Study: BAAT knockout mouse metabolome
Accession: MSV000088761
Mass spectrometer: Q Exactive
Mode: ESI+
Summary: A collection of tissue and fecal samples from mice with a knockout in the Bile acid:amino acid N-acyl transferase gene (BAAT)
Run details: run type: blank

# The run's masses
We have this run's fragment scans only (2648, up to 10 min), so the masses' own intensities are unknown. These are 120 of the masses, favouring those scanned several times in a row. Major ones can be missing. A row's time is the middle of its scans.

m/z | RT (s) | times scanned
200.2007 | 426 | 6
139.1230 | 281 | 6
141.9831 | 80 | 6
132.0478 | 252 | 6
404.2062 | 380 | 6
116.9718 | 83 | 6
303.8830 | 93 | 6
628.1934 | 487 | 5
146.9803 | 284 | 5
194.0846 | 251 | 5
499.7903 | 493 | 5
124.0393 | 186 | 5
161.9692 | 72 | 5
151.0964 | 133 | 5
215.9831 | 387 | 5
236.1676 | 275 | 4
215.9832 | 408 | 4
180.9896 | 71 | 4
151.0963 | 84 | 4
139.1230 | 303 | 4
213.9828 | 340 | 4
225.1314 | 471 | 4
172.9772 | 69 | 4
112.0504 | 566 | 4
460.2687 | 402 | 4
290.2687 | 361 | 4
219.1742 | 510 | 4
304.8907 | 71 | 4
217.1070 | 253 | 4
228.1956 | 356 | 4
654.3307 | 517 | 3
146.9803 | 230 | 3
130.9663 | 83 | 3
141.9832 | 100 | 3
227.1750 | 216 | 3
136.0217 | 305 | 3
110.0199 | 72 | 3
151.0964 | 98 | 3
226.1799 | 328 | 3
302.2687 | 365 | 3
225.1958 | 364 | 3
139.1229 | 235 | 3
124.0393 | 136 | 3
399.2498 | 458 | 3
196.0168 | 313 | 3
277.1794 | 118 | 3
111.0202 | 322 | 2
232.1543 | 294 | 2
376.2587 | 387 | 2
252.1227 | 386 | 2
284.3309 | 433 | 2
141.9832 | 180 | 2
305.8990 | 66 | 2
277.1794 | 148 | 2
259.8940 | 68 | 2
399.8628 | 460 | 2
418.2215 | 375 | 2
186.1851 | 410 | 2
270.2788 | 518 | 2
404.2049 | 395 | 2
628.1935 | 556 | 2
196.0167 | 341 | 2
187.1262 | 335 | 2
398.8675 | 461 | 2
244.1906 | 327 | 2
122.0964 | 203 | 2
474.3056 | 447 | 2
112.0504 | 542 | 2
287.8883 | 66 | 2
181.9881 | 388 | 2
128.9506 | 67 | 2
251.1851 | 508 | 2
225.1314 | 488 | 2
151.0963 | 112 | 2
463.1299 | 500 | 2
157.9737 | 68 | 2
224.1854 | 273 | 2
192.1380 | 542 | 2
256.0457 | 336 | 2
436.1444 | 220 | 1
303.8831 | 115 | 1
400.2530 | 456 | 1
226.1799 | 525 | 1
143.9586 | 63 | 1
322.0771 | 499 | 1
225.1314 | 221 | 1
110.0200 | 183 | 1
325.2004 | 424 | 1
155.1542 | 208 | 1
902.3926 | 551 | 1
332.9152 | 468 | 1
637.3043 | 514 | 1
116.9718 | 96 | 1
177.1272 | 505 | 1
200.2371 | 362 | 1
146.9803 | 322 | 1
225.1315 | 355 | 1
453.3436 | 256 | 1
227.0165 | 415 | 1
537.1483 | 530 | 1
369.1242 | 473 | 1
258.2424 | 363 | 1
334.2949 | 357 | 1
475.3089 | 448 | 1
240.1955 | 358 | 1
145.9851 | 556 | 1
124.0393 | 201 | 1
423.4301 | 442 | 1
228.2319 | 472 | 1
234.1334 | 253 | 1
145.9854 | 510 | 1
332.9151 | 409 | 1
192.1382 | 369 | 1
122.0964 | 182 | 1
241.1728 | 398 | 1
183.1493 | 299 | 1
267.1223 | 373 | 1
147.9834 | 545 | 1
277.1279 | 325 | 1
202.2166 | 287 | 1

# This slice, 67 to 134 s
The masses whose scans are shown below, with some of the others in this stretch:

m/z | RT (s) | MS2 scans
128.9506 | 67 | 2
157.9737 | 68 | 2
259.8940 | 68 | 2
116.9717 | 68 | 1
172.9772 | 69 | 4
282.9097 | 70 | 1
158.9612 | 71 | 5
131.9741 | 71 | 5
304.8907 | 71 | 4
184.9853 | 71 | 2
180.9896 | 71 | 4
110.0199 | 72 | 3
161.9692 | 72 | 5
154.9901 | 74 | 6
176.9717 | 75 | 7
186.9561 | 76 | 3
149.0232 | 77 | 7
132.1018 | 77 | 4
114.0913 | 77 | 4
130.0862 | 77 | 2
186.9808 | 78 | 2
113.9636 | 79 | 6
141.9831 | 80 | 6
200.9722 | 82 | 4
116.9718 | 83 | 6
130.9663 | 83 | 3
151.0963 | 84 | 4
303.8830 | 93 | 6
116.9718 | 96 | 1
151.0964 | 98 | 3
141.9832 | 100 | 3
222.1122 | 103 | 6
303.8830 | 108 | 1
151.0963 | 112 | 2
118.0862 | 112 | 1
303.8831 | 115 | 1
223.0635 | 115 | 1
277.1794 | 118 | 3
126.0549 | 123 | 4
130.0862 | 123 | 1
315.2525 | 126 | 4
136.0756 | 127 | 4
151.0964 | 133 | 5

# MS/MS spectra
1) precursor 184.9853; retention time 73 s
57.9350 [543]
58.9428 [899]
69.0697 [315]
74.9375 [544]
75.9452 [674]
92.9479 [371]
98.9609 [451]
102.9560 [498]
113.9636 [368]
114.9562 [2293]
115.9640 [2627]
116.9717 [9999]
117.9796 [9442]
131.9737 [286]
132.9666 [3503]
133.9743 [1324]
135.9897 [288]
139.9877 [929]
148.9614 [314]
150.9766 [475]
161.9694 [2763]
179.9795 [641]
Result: Likely inorganic or metal-containing ion.

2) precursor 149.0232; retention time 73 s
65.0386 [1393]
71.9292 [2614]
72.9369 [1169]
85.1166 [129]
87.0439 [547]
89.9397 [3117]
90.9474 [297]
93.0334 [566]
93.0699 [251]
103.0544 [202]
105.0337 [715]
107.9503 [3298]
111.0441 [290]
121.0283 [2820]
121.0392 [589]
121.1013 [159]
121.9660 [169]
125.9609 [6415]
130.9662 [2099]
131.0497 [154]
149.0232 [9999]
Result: Likely inorganic or metal-containing ion.

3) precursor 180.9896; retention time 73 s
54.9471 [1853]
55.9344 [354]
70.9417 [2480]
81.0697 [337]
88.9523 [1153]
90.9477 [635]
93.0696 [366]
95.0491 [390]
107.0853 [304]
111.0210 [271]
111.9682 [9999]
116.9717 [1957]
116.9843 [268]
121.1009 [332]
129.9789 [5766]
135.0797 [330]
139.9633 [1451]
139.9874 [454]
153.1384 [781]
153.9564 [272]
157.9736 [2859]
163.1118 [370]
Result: Likely inorganic or metal-containing ion.

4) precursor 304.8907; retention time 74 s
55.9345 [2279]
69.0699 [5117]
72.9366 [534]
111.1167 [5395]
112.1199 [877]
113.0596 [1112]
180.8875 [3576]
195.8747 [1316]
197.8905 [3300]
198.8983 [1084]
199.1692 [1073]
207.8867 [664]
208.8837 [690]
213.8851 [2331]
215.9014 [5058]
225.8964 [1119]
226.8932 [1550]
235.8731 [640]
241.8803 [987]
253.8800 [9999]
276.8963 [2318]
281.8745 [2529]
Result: Likely inorganic or metal-containing ion.

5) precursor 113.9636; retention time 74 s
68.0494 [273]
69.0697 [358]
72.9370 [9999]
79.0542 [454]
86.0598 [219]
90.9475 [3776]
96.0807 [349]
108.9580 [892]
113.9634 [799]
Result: Reads as iron adduct ion (FeC2H4NO+).

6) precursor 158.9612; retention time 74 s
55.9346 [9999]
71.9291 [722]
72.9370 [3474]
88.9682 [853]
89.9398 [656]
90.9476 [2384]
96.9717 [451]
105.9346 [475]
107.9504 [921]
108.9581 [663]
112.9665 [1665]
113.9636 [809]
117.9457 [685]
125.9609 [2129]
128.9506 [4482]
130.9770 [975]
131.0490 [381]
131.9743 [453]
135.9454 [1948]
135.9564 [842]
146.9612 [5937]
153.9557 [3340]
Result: Likely inorganic or metal-containing ion.

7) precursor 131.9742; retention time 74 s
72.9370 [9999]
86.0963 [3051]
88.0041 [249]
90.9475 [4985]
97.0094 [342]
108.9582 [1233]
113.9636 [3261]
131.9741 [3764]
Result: Likely inorganic or metal-containing ion.

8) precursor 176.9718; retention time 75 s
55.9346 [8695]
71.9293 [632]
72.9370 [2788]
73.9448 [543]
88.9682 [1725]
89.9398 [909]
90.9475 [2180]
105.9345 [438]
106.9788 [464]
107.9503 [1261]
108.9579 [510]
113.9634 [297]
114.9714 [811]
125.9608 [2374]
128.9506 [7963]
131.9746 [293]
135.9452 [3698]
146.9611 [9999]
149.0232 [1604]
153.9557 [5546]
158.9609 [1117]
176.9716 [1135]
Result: Likely inorganic or metal-containing ion.

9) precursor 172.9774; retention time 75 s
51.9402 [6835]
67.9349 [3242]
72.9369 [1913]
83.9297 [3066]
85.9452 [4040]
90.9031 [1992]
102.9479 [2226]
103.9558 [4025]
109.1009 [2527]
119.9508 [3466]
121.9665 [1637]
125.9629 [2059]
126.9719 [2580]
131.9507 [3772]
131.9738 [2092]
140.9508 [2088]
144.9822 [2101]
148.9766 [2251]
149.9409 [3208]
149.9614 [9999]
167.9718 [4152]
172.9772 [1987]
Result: Likely inorganic or metal-containing ion.

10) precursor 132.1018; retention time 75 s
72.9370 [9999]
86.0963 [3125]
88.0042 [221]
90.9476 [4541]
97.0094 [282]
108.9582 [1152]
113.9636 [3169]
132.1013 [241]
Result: Composition C6H14NO2+; not identified further. Some main peaks are unassigned, so the spectrum may be mixed.

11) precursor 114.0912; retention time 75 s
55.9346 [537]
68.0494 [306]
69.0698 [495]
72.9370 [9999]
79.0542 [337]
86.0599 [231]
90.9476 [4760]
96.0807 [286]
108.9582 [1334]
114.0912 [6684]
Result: Tentative composition C6H12NO+. Some main peaks are unassigned, so the spectrum may be mixed.

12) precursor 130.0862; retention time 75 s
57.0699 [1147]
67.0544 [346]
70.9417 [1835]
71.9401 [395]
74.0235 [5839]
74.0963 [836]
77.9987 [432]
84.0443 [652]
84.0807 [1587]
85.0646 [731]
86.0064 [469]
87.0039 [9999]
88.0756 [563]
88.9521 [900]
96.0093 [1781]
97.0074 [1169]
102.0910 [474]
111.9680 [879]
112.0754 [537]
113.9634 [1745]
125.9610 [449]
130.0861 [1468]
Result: Composition C6H12NO2+; not identified further. A better scan would help confirm this. Some main peaks are unassigned, so the spectrum may be mixed.

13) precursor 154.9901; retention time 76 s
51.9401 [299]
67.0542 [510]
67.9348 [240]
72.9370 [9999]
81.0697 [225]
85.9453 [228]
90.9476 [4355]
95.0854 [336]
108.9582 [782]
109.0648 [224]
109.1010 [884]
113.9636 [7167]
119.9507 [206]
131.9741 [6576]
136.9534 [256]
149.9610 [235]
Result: Likely inorganic or metal-containing ion.

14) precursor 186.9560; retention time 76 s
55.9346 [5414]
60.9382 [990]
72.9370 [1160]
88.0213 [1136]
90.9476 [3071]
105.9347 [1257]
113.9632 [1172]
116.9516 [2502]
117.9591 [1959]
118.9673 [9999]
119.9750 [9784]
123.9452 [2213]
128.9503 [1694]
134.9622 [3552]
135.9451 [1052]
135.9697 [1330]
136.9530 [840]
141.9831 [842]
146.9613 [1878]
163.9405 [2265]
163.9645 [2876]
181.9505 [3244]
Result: Likely inorganic or metal-containing ion.

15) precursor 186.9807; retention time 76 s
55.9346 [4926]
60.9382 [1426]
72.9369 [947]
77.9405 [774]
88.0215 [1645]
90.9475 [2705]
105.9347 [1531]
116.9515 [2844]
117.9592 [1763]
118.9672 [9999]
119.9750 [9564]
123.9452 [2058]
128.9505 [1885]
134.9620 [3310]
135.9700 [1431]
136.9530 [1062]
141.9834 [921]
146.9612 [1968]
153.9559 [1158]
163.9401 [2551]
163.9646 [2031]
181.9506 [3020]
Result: Likely inorganic or metal-containing ion.

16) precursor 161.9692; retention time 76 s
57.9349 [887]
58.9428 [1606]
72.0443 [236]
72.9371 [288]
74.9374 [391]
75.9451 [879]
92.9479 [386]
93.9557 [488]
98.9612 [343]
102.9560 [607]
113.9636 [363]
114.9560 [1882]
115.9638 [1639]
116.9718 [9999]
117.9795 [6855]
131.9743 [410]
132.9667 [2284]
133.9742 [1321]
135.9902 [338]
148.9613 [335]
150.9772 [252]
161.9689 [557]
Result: Likely inorganic or metal-containing ion.

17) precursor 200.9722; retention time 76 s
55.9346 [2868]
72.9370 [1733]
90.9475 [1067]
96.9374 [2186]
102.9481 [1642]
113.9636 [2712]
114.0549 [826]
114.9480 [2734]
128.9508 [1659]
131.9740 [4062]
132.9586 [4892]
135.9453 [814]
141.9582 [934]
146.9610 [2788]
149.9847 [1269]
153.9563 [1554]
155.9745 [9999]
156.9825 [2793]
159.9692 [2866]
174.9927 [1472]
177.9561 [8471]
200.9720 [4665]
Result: Likely inorganic or metal-containing ion.

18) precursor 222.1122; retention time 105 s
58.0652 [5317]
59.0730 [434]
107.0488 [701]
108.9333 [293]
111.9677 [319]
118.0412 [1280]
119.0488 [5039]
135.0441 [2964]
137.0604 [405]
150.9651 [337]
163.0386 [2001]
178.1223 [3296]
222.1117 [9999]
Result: Composition C12H16NO3+; not identified further.
Peak formulas, by exact mass: 222.1117 C12H16NO3+ precursor; 178.1223 C11H16NO+; 163.0386 C9H7O3+; 137.0604 C8H9O2+; 135.0441 C8H7O2+; 119.0488 C8H7O+; 118.0412 C8H6O+•; 107.0488 C7H7O+; 58.0652 C3H8N+

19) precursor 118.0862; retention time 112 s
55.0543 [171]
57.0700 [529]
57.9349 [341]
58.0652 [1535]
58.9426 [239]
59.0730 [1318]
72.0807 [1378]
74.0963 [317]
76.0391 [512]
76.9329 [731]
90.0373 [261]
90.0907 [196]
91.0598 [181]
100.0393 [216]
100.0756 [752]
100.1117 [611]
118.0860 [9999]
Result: Composition C5H12NO2+; not identified further.
Peak formulas, by exact mass: 118.0860 C5H12NO2+ precursor; 100.0756 C5H10NO+; 90.0907 C4H12NO+; 76.0391 C2H6NO2+; 74.0963 C4H12N+; 72.0807 C4H10N+; 58.0652 C3H8N+; 57.0700 C4H9+; 55.0543 C4H7+

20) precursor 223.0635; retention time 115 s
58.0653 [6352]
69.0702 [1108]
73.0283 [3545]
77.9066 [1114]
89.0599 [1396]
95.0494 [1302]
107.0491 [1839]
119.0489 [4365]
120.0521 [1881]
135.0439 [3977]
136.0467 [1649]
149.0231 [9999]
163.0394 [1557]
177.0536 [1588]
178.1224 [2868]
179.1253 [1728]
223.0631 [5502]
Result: Small ions: 107.0491 C7H7O+, 95.0494 C6H7O+, 89.0599 C4H9O2+, 73.0283 C3H5O2+, 69.0702 C5H9+, 58.0653 C3H8N+.

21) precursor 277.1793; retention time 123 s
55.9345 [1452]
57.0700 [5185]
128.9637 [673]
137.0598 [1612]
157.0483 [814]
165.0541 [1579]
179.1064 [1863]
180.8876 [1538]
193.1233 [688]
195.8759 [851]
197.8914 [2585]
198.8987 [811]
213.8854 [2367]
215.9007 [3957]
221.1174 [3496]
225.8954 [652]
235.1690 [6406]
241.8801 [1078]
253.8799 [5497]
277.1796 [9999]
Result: Tentative composition C17H25O3+.

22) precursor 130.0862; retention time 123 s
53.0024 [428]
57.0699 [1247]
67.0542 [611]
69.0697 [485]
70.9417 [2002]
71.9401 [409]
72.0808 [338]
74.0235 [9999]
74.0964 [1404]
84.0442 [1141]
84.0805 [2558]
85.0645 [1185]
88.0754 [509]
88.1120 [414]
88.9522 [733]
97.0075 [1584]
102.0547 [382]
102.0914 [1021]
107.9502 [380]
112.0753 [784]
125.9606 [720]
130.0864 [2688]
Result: Composition C6H12NO2+; not identified further.
Peak formulas, by exact mass: 130.0864 C6H12NO2+ precursor; 112.0753 C6H10NO+; 102.0914 C5H12NO+; 88.0754 C4H10NO+; 85.0645 C5H9O+; 84.0805 C5H10N+; 84.0442 C4H6NO+; 74.0964 C4H12N+; 74.0235 C2H4NO2+; 69.0697 C5H9+; 67.0542 C5H7+; 57.0699 C4H9+; 53.0024 C3HO+

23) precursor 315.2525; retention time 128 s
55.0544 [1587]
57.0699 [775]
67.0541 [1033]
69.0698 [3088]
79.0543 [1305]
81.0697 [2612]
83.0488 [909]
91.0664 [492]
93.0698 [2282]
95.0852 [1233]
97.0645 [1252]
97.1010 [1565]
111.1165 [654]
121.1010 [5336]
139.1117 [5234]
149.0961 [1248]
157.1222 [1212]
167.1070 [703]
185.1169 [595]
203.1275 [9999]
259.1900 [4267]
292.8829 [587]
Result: C18H34O4, seen as [M+H]+. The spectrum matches Dibutyl sebacate, CCCCOC(=O)CCCCCCCCC(=O)OCCCC (MSI level 2).
Peak formulas, by exact mass: 259.1900 C14H27O4+ (*OC(=O)CCCCCCCCC(=O)OCCCC); 203.1275 C10H19O4+; 185.1169 C10H17O3+; 167.1070 C10H15O2+; 157.1222 C9H17O2+ (*CCCCC(=O)OCCCC); 149.0961 C10H13O+; 139.1117 C9H15O+; 121.1010 C9H13+; 111.1165 C8H15+; 97.1010 C7H13+; 97.0645 C6H9O+; 95.0852 C7H11+; 93.0698 C7H9+; 83.0488 C5H7O+; 81.0697 C6H9+; 79.0543 C6H7+; 69.0698 C5H9+; 67.0541 C5H7+; 57.0699 C4H9+ (*CCCC); 55.0544 C4H7+

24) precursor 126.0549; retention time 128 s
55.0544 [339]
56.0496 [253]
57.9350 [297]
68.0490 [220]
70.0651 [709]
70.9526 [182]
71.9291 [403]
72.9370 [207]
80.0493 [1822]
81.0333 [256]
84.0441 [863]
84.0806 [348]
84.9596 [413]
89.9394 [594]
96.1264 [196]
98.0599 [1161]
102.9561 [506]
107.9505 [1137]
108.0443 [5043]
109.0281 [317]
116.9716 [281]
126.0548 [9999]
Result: Likely formula C6H7NO2 ([M+H]+, ion C6H8NO2+).
Peak formulas, by exact mass: 126.0548 C6H8NO2+ precursor; 109.0281 C6H5O2+; 108.0443 C6H6NO+; 98.0599 C5H8NO+; 84.0441 C4H6NO+; 81.0333 C5H5O+; 80.0493 C5H6N+; 70.0651 C4H8N+; 68.0490 C4H6N+; 56.0496 C3H6N+; 55.0544 C4H7+
Possible structures for C6H7NO2 [M+H]+ (probability): 4-Aminocatechol, Nc1ccc(O)c(O)c1, p=0.13; 3-aminobenzene-1,2-diol, Nc1cccc(O)c1O, p=0.03; 4-aminobenzene-1,3-diol, Nc1ccc(O)cc1O, p=0.03; not listed, p=0.81

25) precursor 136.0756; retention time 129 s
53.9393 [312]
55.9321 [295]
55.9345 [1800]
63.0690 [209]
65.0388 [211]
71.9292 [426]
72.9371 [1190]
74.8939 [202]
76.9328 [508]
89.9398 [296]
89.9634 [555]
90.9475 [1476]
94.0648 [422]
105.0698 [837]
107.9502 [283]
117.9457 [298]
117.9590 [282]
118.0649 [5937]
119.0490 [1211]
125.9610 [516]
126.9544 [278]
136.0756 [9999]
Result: Composition C8H10NO+; not identified further.
Peak formulas, by exact mass: 136.0756 C8H10NO+ precursor; 119.0490 C8H7O+; 118.0649 C8H8N+; 94.0648 C6H8N+

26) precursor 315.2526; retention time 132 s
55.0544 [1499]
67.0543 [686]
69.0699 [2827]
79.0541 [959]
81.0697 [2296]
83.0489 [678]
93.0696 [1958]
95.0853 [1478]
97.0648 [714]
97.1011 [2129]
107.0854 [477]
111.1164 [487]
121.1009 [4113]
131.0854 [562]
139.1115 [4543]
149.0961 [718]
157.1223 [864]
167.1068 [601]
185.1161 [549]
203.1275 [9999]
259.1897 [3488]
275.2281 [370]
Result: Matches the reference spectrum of Dibutyl sebacate. Formula C18H34O4, ion [M+H]+, structure CCCCOC(=O)CCCCCCCCC(=O)OCCCC.
Peak formulas, by exact mass: 259.1897 C14H27O4+ (*OC(=O)CCCCCCCCC(=O)OCCCC); 203.1275 C10H19O4+; 185.1161 C10H17O3+; 167.1068 C10H15O2+; 157.1223 C9H17O2+ (*CCCCC(=O)OCCCC); 149.0961 C10H13O+; 139.1115 C9H15O+; 131.0854 C10H11+; 121.1009 C9H13+; 111.1164 C8H15+; 107.0854 C8H11+; 97.1011 C7H13+; 97.0648 C6H9O+; 95.0853 C7H11+; 93.0696 C7H9+; 83.0489 C5H7O+; 81.0697 C6H9+; 79.0541 C6H7+; 69.0699 C5H9+; 67.0543 C5H7+; 55.0544 C4H7+

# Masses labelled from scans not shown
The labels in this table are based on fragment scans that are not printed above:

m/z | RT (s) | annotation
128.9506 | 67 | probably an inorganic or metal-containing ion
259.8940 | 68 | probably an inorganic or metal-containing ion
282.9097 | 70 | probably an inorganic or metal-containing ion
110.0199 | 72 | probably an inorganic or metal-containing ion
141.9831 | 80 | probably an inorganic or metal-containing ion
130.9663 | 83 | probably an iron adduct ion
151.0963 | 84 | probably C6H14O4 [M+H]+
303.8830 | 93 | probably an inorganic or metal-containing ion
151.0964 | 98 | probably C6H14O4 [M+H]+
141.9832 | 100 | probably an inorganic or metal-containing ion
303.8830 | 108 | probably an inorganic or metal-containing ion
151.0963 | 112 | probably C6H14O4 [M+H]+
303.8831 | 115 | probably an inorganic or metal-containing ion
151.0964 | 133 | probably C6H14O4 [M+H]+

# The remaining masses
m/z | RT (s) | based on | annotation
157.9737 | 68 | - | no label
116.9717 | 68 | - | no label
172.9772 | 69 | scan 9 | probably an inorganic or metal-containing ion
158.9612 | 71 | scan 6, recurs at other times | probably an inorganic or metal-containing ion (perhaps background, or a peak's tail)
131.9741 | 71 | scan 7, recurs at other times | probably an inorganic or metal-containing ion (perhaps background, or a peak's tail)
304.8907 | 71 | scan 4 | probably an inorganic or metal-containing ion
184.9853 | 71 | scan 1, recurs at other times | probably an inorganic or metal-containing ion (perhaps background, or a peak's tail)
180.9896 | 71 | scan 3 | probably an inorganic or metal-containing ion
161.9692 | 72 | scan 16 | probably an inorganic or metal-containing ion
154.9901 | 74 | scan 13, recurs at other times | probably an inorganic or metal-containing ion (perhaps background, or a peak's tail)
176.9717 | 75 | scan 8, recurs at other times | probably an inorganic or metal-containing ion (perhaps background, or a peak's tail)
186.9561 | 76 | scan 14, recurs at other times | probably an inorganic or metal-containing ion (perhaps background, or a peak's tail)
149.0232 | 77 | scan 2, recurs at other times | probably an inorganic or metal-containing ion (perhaps background, or a peak's tail)
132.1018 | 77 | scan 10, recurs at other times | probably C6H14NO2+ (the spectrum may be mixed) (perhaps background, or a peak's tail)
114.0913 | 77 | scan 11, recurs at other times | tentatively C6H12NO+ (the spectrum may be mixed) (perhaps background, or a peak's tail)
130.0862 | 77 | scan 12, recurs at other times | probably C6H12NO2+ (the spectrum may be mixed) (perhaps background, or a peak's tail)
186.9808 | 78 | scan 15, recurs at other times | probably an inorganic or metal-containing ion (perhaps background, or a peak's tail)
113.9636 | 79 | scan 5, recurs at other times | probably an iron adduct ion (perhaps background, or a peak's tail)
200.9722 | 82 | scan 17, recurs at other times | probably an inorganic or metal-containing ion (perhaps background, or a peak's tail)
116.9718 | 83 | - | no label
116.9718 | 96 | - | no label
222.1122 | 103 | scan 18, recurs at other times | C12H16NO3+ (perhaps background, or a peak's tail)
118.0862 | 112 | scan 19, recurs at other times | C5H12NO2+ (perhaps background, or a peak's tail)
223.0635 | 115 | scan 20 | no label
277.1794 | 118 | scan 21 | tentatively C17H25O3+
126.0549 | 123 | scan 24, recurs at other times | probably C6H7NO2 [M+H]+ (perhaps background, or a peak's tail)
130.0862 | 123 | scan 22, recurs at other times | C6H12NO2+ (perhaps background, or a peak's tail)
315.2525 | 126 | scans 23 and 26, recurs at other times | putatively Dibutyl sebacate, C18H34O4 [M+H]+, usually a lab contaminant (perhaps background, or a peak's tail)
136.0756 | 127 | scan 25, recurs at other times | C8H10NO+ (perhaps background, or a peak's tail)